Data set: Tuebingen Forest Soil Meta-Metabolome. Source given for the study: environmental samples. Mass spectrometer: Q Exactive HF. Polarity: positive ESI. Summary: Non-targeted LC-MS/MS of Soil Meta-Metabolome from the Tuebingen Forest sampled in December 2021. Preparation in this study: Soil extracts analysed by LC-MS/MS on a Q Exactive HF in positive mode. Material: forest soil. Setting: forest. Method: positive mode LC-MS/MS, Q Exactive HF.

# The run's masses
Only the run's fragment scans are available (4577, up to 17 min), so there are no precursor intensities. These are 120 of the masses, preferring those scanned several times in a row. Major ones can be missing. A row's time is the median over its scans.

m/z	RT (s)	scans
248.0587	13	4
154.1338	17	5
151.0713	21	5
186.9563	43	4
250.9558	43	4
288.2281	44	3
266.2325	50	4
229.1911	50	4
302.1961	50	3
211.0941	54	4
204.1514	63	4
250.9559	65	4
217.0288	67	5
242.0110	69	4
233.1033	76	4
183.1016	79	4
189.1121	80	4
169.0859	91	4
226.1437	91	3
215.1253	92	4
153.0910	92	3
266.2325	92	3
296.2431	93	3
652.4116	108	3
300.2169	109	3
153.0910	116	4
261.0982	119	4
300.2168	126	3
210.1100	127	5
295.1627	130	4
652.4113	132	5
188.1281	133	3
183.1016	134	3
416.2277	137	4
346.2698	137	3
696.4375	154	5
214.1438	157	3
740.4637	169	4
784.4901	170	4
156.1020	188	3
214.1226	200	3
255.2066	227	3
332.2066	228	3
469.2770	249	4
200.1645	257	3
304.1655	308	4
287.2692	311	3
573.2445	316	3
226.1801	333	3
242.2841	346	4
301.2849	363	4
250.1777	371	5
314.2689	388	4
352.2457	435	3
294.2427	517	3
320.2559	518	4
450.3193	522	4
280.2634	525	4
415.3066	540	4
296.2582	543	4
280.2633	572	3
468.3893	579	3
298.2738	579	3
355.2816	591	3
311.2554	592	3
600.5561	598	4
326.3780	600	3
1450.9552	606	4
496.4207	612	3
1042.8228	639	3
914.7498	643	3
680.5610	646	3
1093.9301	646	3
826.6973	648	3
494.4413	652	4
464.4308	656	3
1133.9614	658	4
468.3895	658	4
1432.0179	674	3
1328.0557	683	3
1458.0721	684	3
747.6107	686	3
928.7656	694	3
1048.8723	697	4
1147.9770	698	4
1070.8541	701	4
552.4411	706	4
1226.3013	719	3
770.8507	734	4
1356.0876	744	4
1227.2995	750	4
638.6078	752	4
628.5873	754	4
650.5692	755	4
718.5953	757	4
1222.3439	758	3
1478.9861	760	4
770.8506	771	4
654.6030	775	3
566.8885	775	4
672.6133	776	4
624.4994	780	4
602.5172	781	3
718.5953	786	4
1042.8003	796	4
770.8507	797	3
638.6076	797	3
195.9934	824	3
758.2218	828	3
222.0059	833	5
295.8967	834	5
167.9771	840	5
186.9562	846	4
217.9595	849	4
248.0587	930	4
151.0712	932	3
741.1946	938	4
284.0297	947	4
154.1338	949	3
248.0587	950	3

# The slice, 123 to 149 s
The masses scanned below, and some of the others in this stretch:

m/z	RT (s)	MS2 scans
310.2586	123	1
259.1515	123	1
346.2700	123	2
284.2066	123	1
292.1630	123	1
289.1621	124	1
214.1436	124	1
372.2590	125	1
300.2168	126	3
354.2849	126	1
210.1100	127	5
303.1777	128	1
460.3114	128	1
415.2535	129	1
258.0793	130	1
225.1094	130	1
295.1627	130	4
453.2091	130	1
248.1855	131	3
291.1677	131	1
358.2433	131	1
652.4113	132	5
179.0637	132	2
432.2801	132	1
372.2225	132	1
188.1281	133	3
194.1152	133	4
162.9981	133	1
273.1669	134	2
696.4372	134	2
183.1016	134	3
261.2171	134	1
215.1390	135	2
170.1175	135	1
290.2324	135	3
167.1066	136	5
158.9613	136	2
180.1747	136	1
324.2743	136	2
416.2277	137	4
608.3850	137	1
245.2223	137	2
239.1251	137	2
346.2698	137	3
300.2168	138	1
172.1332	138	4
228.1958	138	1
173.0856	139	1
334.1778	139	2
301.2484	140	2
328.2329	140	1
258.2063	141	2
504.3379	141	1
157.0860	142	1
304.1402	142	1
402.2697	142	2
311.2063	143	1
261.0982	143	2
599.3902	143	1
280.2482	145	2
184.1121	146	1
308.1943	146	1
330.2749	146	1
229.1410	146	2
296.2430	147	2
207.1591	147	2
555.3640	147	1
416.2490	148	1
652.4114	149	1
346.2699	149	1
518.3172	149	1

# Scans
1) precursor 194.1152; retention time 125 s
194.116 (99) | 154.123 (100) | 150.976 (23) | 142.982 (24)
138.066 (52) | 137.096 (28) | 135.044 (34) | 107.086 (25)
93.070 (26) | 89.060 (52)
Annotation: The ion is C9H17NNaO2+. This ion alone may not settle the call.
Peak assignments:
- 93.070: C7H9+
- 107.086: C8H11+
- 137.096: C9H13O+
- 154.123: C9H16NO+
- 194.116: C9H17NNaO2+ (precursor)

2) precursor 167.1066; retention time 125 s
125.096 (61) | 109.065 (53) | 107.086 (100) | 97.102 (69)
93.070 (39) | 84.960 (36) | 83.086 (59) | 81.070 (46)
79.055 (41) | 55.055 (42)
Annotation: The ion is C10H15O2+.
Peak assignments:
- 55.055: C4H7+
- 79.055: C6H7+
- 81.070: C6H9+
- 83.086: C6H11+
- 93.070: C7H9+
- 97.102: C7H13+
- 107.086: C8H11+
- 109.065: C7H9O+
- 125.096: C8H13O+

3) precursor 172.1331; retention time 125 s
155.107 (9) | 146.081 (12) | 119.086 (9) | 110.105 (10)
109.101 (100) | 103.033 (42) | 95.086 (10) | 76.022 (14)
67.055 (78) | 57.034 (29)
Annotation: The ion is C9H18NO2+.
Peak assignments:
- 57.034: C3H5O+
- 67.055: C5H7+
- 95.086: C7H11+
- 109.101: C8H13+
- 119.086: C9H11+
- 155.107: C9H15O2+

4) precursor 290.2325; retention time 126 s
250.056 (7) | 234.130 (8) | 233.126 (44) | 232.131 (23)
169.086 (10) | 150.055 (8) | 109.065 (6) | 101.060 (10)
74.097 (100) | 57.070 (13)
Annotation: The ion is C15H32NO4+.
Peak assignments:
- 57.070: C4H9+
- 101.060: C5H9O2+
- 109.065: C7H9O+

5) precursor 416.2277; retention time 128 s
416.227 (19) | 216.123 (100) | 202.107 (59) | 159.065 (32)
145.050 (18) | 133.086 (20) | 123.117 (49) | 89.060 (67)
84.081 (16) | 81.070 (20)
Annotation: C20H34NO8+; most likely C20H33NO8 as [M+H]+. No structure assigned.
Peak assignments:
- 81.070: C6H9+
- 84.081: C5H10N+
- 89.060: C4H9O2+
- 123.117: C9H15+
- 133.086: C6H13O3+
- 145.050: C6H9O4+
- 159.065: C7H11O4+
- 202.107: C9H16NO4+
- 216.123: C10H18NO4+
- 416.227: C20H34NO8+ (precursor)

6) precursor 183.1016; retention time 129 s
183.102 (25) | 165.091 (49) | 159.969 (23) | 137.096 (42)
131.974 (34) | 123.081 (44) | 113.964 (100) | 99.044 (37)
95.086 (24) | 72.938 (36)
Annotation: C10H15O3+; most likely C10H14O3 as [M+H]+. No structure assigned.
Peak assignments:
- 95.086: C7H11+
- 99.044: C5H7O2+
- 123.081: C8H11O+
- 137.096: C9H13O+
- 165.091: C10H13O2+
- 183.102: C10H15O3+ (precursor)

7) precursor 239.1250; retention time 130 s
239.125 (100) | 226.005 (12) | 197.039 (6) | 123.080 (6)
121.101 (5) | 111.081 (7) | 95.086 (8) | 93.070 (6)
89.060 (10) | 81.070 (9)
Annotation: Ion formula probably C11H20NaO4+. The call may need more than this one scan.
Peak assignments:
- 81.070: C6H9+
- 89.060: C4H9O2+
- 93.070: C7H9+
- 95.086: C7H11+
- 111.081: C7H11O+
- 121.101: C9H13+
- 123.080: C8H11O+
- 239.125: C11H20NaO4+ (precursor)

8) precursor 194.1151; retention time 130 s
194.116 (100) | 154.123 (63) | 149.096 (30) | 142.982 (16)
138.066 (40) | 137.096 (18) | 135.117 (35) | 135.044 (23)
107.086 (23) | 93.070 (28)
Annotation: The ion is C9H17NNaO2+. This ion alone may not settle the call.
Peak assignments:
- 93.070: C7H9+
- 107.086: C8H11+
- 137.096: C9H13O+
- 154.123: C9H16NO+
- 194.116: C9H17NNaO2+ (precursor)

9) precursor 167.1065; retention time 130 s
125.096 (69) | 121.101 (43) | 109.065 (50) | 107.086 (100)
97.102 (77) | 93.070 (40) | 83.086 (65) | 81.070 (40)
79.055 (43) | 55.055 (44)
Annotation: The ion is C10H15O2+.
Peak assignments:
- 55.055: C4H7+
- 79.055: C6H7+
- 81.070: C6H9+
- 83.086: C6H11+
- 93.070: C7H9+
- 97.102: C7H13+
- 107.086: C8H11+
- 109.065: C7H9O+
- 121.101: C9H13+
- 125.096: C8H13O+

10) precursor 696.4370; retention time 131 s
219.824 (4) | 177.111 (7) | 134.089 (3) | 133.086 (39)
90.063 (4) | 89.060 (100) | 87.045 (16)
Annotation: [M+NH4]+ of C30H62O16, probably HO-PEG15-OH, OCCOCCOCCOCCOCCOCCOCCOCCOCCOCCOCCOCCOCCOCCOCCO.
Peak assignments:
- 87.045: C4H7O2+
- 89.060: C4H9O2+ (piece *CCOCCO)
- 133.086: C6H13O3+ (piece *CCOCCOCCO)
Chance of each structure for C30H62O16 [M+NH4]+:
- HO-PEG15-OH, OCCOCCOCCOCCOCCOCCOCCOCCOCCOCCOCCOCCOCCOCCOCCO 89%
- other 11%

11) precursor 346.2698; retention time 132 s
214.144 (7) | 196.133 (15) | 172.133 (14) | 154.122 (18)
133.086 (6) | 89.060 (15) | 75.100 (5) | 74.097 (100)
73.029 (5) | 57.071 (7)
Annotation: Fragments with one fitting formula: 133.086 C6H13O3+, 89.060 C4H9O2+, 74.097 C4H12N+. Formula candidates: C17H36N3O4+, score 0.29. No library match.

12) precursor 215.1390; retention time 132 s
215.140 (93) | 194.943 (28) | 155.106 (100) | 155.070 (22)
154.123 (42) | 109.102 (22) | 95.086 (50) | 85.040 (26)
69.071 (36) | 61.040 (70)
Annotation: [M+H]+ of C10H18N2O3; best candidate, uncertain: Dethiobiotin, CC1NC(=O)NC1CCCCCC(=O)O.
Peak assignments:
- 69.071: C5H9+
- 85.040: C3H5N2O+
- 95.086: C7H11+
- 109.102: C8H13+
- 154.123: C9H16NO+
- 155.070: C8H11O3+
- 155.106: C9H15O2+
- 215.140: C10H19N2O3+ (precursor)
Chance of each structure for C10H18N2O3 [M+H]+:
- Dethiobiotin, CC1NC(=O)NC1CCCCCC(=O)O 56%
- other 44%

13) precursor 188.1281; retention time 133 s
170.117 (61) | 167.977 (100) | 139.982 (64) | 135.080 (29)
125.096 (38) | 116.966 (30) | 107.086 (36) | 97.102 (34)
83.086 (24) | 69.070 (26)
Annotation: The ion is C9H18NO3+.
Peak assignments:
- 69.070: C5H9+
- 83.086: C6H11+
- 97.102: C7H13+
- 107.086: C8H11+
- 125.096: C8H13O+
- 135.080: C9H11O+
- 170.117: C9H16NO2+

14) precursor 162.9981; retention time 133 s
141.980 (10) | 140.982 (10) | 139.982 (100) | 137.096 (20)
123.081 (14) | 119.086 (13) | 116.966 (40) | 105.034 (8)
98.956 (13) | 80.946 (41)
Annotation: Reads as inorganic or metal-containing ion. A better scan would help confirm this.

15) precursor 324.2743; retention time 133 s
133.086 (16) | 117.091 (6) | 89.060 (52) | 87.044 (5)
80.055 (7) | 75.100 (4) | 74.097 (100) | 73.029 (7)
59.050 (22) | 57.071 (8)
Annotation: Ion formula probably C16H38NO5+.
Peak assignments:
- 57.071: C4H9+
- 59.050: C3H7O+
- 73.029: C3H5O2+
- 87.044: C4H7O2+
- 89.060: C4H9O2+
- 117.091: C6H13O2+
- 133.086: C6H13O3+

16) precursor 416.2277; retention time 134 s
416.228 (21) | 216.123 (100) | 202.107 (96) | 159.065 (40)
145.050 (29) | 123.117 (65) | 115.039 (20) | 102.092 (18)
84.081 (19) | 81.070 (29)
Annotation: C20H34NO8+; most likely C20H33NO8 as [M+H]+. No structure assigned.
Peak assignments:
- 81.070: C6H9+
- 84.081: C5H10N+
- 102.092: C5H12NO+
- 115.039: C5H7O3+
- 123.117: C9H15+
- 145.050: C6H9O4+
- 159.065: C7H11O4+
- 202.107: C9H16NO4+
- 216.123: C10H18NO4+
- 416.228: C20H34NO8+ (precursor)

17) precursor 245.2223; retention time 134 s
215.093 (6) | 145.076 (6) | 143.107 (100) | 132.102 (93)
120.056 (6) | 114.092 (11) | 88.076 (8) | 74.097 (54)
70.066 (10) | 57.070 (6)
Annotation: Ion formula probably C13H29N2O2+. This ion alone may not settle the call.
Peak assignments:
- 57.070: C4H9+
- 70.066: C4H8N+
- 74.097: C4H12N+
- 88.076: C4H10NO+
- 114.092: C6H12NO+
- 132.102: C6H14NO2+
- 143.107: C8H15O2+

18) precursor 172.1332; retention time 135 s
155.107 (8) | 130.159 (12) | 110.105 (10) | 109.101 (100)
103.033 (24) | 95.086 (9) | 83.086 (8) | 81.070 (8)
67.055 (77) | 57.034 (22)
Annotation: The ion is C9H18NO2+.
Peak assignments:
- 57.034: C3H5O+
- 67.055: C5H7+
- 81.070: C6H9+
- 83.086: C6H11+
- 95.086: C7H11+
- 109.101: C8H13+
- 155.107: C9H15O2+

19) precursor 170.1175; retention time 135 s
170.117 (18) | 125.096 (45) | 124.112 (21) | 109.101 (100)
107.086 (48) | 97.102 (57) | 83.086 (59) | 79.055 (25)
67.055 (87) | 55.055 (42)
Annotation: The ion is C9H16NO2+.
Peak assignments:
- 55.055: C4H7+
- 67.055: C5H7+
- 79.055: C6H7+
- 83.086: C6H11+
- 97.102: C7H13+
- 107.086: C8H11+
- 109.101: C8H13+
- 124.112: C8H14N+
- 125.096: C8H13O+
- 170.117: C9H16NO2+ (precursor)

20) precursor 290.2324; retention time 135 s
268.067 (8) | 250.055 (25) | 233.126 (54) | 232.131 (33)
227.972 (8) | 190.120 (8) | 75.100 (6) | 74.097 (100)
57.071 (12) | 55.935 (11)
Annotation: Ion formula probably C15H32NO4+. A better scan would help confirm this. Much of the strong signal is not assigned to this ion.

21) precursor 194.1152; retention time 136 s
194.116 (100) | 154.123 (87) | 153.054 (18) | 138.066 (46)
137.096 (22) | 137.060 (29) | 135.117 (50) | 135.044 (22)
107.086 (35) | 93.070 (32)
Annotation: C9H17NNaO2+; most likely C9H17NO2 as [M+Na]+. No structure assigned. This ion alone may not settle the call.
Peak assignments:
- 93.070: C7H9+
- 107.086: C8H11+
- 137.096: C9H13O+
- 154.123: C9H16NO+
- 194.116: C9H17NNaO2+ (precursor)

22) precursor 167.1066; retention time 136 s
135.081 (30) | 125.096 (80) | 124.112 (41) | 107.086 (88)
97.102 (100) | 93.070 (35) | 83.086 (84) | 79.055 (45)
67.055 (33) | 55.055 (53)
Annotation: The ion is C10H15O2+.
Peak assignments:
- 55.055: C4H7+
- 67.055: C5H7+
- 79.055: C6H7+
- 83.086: C6H11+
- 93.070: C7H9+
- 97.102: C7H13+
- 107.086: C8H11+
- 125.096: C8H13O+
- 135.081: C9H11O+

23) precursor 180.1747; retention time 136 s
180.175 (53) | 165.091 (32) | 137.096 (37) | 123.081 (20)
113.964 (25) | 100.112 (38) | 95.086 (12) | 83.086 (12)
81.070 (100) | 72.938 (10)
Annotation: C12H22N+; most likely C12H21N as [M+H]+. No structure assigned.
Peak assignments:
- 81.070: C6H9+
- 83.086: C6H11+
- 95.086: C7H11+
- 100.112: C6H14N+
- 180.175: C12H22N+ (precursor)
Chance of each structure for C12H21N [M+H]+:
- CNC1C=CC2(C)CCCCC2C1 (in silico) 4%
- 1-(cyclohexen-1-yl)-2,5-dimethylpyrrolidine, CC1CCC(C)N1C1=CCCCC1 3%
- rimantadine, CC(N)C12CC3CC(CC(C3)C1)C2 3%
- other 90%

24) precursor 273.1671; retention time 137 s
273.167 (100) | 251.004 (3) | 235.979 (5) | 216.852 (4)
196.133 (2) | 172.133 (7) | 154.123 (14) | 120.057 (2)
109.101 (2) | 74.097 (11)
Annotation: The ion is C12H26NaO5+. This ion alone may not settle the call.

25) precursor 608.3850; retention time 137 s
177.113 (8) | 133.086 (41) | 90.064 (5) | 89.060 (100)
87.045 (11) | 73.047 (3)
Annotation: C26H54O14, [M+NH4]+: HO-PEG13-OH or an isomer (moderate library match). OCCOCCOCCOCCOCCOCCOCCOCCOCCOCCOCCOCCOCCO.
Peak assignments:
- 87.045: C4H7O2+
- 89.060: C4H9O2+
- 133.086: C6H13O3+
- 177.113: C8H17O4+

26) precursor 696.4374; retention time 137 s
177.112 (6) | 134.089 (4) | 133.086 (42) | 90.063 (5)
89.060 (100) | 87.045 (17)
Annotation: [M+NH4]+ of C30H62O16, probably HO-PEG15-OH, OCCOCCOCCOCCOCCOCCOCCOCCOCCOCCOCCOCCOCCOCCOCCO.
Peak assignments:
- 87.045: C4H7O2+
- 89.060: C4H9O2+ (piece *CCOCCO)
- 133.086: C6H13O3+ (piece *CCOCCOCCO)
- 177.112: C8H17O4+ (piece *CCOCCOCCOCCO)
Chance of each structure for C30H62O16 [M+NH4]+:
- HO-PEG15-OH, OCCOCCOCCOCCOCCOCCOCCOCCOCCOCCOCCOCCOCCOCCOCCO 89%
- other 11%

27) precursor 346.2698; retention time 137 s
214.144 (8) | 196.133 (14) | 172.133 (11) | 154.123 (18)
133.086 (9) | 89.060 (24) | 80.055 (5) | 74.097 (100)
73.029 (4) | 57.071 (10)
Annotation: Fragments with one fitting formula: 172.133 C9H18NO2+, 133.086 C6H13O3+, 89.060 C4H9O2+, 74.097 C4H12N+. Formula candidates: C17H36N3O4+, score 0.31. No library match.

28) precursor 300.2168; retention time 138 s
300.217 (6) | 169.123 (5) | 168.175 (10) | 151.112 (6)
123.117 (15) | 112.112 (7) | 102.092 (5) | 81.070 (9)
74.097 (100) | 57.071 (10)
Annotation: The ion is C16H30NO4+.
Peak assignments:
- 57.071: C4H9+
- 74.097: C4H12N+
- 81.070: C6H9+
- 102.092: C5H12NO+
- 112.112: C7H14N+
- 123.117: C9H15+
- 151.112: C10H15O+
- 168.175: C11H22N+
- 169.123: C10H17O2+
- 300.217: C16H30NO4+ (precursor)

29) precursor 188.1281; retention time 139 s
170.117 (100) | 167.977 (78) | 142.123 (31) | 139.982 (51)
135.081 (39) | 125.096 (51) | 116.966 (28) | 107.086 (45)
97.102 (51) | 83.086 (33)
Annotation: The ion is C9H18NO3+.
Peak assignments:
- 83.086: C6H11+
- 97.102: C7H13+
- 107.086: C8H11+
- 125.096: C8H13O+
- 135.081: C9H11O+
- 142.123: C8H16NO+
- 170.117: C9H16NO2+

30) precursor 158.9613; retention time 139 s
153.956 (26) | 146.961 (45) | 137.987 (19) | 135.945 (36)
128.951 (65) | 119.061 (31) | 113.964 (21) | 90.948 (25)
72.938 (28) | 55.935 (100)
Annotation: Reads as salt cluster ion.

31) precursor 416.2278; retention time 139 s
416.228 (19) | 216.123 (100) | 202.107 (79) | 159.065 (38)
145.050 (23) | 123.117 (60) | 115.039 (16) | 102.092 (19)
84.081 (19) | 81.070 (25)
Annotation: C20H34NO8+; most likely C20H33NO8 as [M+H]+. No structure assigned.
Peak assignments:
- 81.070: C6H9+
- 84.081: C5H10N+
- 102.092: C5H12NO+
- 115.039: C5H7O3+
- 123.117: C9H15+
- 145.050: C6H9O4+
- 159.065: C7H11O4+
- 202.107: C9H16NO4+
- 216.123: C10H18NO4+
- 416.228: C20H34NO8+ (precursor)

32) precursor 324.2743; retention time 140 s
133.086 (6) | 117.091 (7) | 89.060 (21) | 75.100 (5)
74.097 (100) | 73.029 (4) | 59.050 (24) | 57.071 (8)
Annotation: Ion formula probably C16H38NO5+.
Peak assignments:
- 57.071: C4H9+
- 59.050: C3H7O+
- 73.029: C3H5O2+
- 89.060: C4H9O2+
- 117.091: C6H13O2+
- 133.086: C6H13O3+

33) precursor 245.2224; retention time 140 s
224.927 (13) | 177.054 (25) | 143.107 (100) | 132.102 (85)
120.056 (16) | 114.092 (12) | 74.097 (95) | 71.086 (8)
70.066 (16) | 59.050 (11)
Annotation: The ion is C13H29N2O2+. This ion alone may not settle the call.
Peak assignments:
- 59.050: C3H7O+
- 70.066: C4H8N+
- 71.086: C5H11+
- 74.097: C4H12N+
- 114.092: C6H12NO+
- 132.102: C6H14NO2+
- 143.107: C8H15O2+

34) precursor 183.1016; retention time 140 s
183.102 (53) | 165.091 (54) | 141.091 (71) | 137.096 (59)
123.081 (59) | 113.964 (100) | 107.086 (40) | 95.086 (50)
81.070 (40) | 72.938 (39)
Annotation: C10H15O3+; most likely C10H14O3 as [M+H]+. No structure assigned.
Peak assignments:
- 81.070: C6H9+
- 95.086: C7H11+
- 107.086: C8H11+
- 123.081: C8H11O+
- 137.096: C9H13O+
- 141.091: C8H13O2+
- 165.091: C10H13O2+
- 183.102: C10H15O3+ (precursor)

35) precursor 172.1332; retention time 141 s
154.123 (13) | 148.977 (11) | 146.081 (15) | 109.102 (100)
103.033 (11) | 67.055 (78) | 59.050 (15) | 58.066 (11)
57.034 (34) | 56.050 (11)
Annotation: The ion is C9H18NO2+.
Peak assignments:
- 57.034: C3H5O+
- 59.050: C3H7O+
- 67.055: C5H7+
- 109.102: C8H13+
- 154.123: C9H16NO+

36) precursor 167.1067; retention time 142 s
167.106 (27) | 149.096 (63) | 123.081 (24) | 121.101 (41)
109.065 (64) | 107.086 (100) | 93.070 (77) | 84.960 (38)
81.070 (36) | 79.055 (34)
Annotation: The ion is C10H15O2+.
Peak assignments:
- 79.055: C6H7+
- 81.070: C6H9+
- 93.070: C7H9+
- 107.086: C8H11+
- 109.065: C7H9O+
- 121.101: C9H13+
- 123.081: C8H11O+
- 149.096: C10H13O+
- 167.106: C10H15O2+ (precursor)

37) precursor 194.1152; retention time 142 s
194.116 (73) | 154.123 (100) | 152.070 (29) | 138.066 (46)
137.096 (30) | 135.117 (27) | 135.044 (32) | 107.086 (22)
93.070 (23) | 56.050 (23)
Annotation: The ion is C9H17NNaO2+. This ion alone may not settle the call.
Peak assignments:
- 56.050: C3H6N+
- 93.070: C7H9+
- 107.086: C8H11+
- 137.096: C9H13O+
- 154.123: C9H16NO+
- 194.116: C9H17NNaO2+ (precursor)

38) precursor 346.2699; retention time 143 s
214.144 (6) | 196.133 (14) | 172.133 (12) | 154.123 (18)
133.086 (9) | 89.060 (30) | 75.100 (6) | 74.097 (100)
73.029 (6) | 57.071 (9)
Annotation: Formula candidates: C17H36N3O4+, score 0.50. If C17H36N3O4+: fragment formulas: 214.144 C11H20NO3+, 172.133 C9H18NO2+, 154.123 C9H16NO+, 74.097 C4H12N+, 73.029 C3H5O2+, 57.071 C4H9+. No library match.

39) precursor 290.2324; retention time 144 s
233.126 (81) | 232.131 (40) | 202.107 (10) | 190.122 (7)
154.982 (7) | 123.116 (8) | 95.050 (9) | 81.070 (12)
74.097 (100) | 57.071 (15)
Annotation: The ion is C15H32NO4+.
Peak assignments:
- 57.071: C4H9+
- 81.070: C6H9+
- 95.050: C6H7O+
- 123.116: C9H15+

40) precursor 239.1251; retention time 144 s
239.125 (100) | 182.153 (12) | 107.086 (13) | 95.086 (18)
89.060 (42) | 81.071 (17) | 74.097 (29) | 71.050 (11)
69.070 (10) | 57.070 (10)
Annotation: Fragments with one fitting formula: 95.086 C7H11+, 89.060 C4H9O2+, 81.071 C6H9+, 74.097 C4H12N+, 71.050 C4H7O+, 69.070 C5H9+, 57.070 C4H9+. No confident formula. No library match.

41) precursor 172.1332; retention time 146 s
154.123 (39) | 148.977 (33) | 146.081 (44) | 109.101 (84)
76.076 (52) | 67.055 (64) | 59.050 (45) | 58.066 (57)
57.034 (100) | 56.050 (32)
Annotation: The ion is C9H18NO2+.
Peak assignments:
- 57.034: C3H5O+
- 59.050: C3H7O+
- 67.055: C5H7+
- 109.101: C8H13+
- 154.123: C9H16NO+

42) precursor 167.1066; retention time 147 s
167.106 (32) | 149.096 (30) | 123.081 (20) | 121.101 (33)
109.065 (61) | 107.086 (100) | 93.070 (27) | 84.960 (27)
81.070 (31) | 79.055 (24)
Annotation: The ion is C10H15O2+.
Peak assignments:
- 79.055: C6H7+
- 81.070: C6H9+
- 93.070: C7H9+
- 107.086: C8H11+
- 109.065: C7H9O+
- 121.101: C9H13+
- 123.081: C8H11O+
- 149.096: C10H13O+
- 167.106: C10H15O2+ (precursor)

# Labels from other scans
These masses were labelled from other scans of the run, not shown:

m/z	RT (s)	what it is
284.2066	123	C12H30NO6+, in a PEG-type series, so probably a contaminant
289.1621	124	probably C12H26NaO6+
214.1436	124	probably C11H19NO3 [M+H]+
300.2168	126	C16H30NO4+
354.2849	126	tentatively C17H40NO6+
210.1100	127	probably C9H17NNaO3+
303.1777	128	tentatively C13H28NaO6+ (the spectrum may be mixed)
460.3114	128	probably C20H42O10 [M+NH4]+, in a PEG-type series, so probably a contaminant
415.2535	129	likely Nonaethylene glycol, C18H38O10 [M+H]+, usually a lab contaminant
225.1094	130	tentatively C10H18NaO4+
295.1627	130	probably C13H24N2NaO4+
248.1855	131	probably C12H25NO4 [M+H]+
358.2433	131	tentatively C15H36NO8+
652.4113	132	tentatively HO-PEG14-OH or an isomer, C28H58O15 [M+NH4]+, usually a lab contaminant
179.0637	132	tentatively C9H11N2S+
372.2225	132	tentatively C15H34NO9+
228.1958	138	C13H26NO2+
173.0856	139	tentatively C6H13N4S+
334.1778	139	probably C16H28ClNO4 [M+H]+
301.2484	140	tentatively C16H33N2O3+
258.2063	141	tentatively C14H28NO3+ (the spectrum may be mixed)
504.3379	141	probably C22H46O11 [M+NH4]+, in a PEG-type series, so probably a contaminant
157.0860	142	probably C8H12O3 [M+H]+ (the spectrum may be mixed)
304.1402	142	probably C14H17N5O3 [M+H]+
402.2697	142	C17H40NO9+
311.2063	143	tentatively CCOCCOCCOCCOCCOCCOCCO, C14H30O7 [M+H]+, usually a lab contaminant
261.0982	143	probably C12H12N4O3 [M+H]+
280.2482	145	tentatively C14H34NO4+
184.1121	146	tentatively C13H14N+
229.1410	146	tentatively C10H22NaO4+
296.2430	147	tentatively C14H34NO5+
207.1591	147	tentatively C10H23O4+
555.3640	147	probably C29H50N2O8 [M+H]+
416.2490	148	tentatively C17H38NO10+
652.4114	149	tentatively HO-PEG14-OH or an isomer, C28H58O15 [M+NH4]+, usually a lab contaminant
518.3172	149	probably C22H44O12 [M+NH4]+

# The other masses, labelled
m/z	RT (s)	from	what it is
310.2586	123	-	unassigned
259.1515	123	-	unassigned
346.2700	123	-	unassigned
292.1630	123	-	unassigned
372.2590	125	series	probably a PEG-type polymer or detergent, one of a series 44.026 Da apart in neutral mass
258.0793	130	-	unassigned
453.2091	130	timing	probably [M+K]+ of the molecule that gives 415.2535 (likely Nonaethylene glycol), usually a lab contaminant
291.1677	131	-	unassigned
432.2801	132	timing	probably [M+NH4]+ of the molecule that gives 415.2535 (likely Nonaethylene glycol), usually a lab contaminant
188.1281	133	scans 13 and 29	C9H18NO3+
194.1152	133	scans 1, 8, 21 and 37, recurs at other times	probably C9H17NO2 [M+Na]+ (perhaps background, or a peak's tail)
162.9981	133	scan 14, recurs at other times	probably an inorganic or metal-containing ion (perhaps background, or a peak's tail)
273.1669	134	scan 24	probably C12H26NaO5+
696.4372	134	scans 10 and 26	likely HO-PEG15-OH, C30H62O16 [M+NH4]+, usually a lab contaminant
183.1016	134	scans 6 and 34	probably C10H14O3 [M+H]+
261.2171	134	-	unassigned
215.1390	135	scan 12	tentatively Dethiobiotin, C10H18N2O3 [M+H]+
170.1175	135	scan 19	C9H16NO2+
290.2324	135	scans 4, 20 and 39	C15H32NO4+
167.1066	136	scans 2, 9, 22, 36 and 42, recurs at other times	C10H15O2+ (perhaps background, or a peak's tail)
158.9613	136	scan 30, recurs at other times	probably a salt cluster ion (perhaps background, or a peak's tail)
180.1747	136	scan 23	probably C12H21N [M+H]+
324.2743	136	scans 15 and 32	tentatively C16H38NO5+
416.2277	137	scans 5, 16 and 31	probably C20H33NO8 [M+H]+
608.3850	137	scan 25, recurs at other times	tentatively HO-PEG13-OH or an isomer, C26H54O14 [M+NH4]+, usually a lab contaminant (perhaps background, or a peak's tail)
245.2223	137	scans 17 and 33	tentatively C13H29N2O2+
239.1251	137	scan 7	tentatively C11H20NaO4+
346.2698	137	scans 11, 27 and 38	unassigned
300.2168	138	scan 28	C16H30NO4+
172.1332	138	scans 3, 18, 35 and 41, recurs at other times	C9H18NO2+ (perhaps background, or a peak's tail)
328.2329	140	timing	probably [M+NH4]+ of the molecule that gives 311.2063 (tentatively CCOCCOCCOCCOCCOCCOCCO), usually a lab contaminant
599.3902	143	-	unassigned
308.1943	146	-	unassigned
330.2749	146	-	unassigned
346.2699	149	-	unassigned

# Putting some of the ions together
- At 129 s, 3 masses probably come from one molecule, likely Nonaethylene glycol (C18H38O10), usually a lab contaminant: 415.2535 [M+H]+, 432.2801 [M+NH4]+ and 453.2091 [M+K]+.
- At 143 s, 2 masses probably come from one molecule, tentatively CCOCCOCCOCCOCCOCCOCCO (C14H30O7), usually a lab contaminant: 311.2063 [M+H]+ and 328.2329 [M+NH4]+.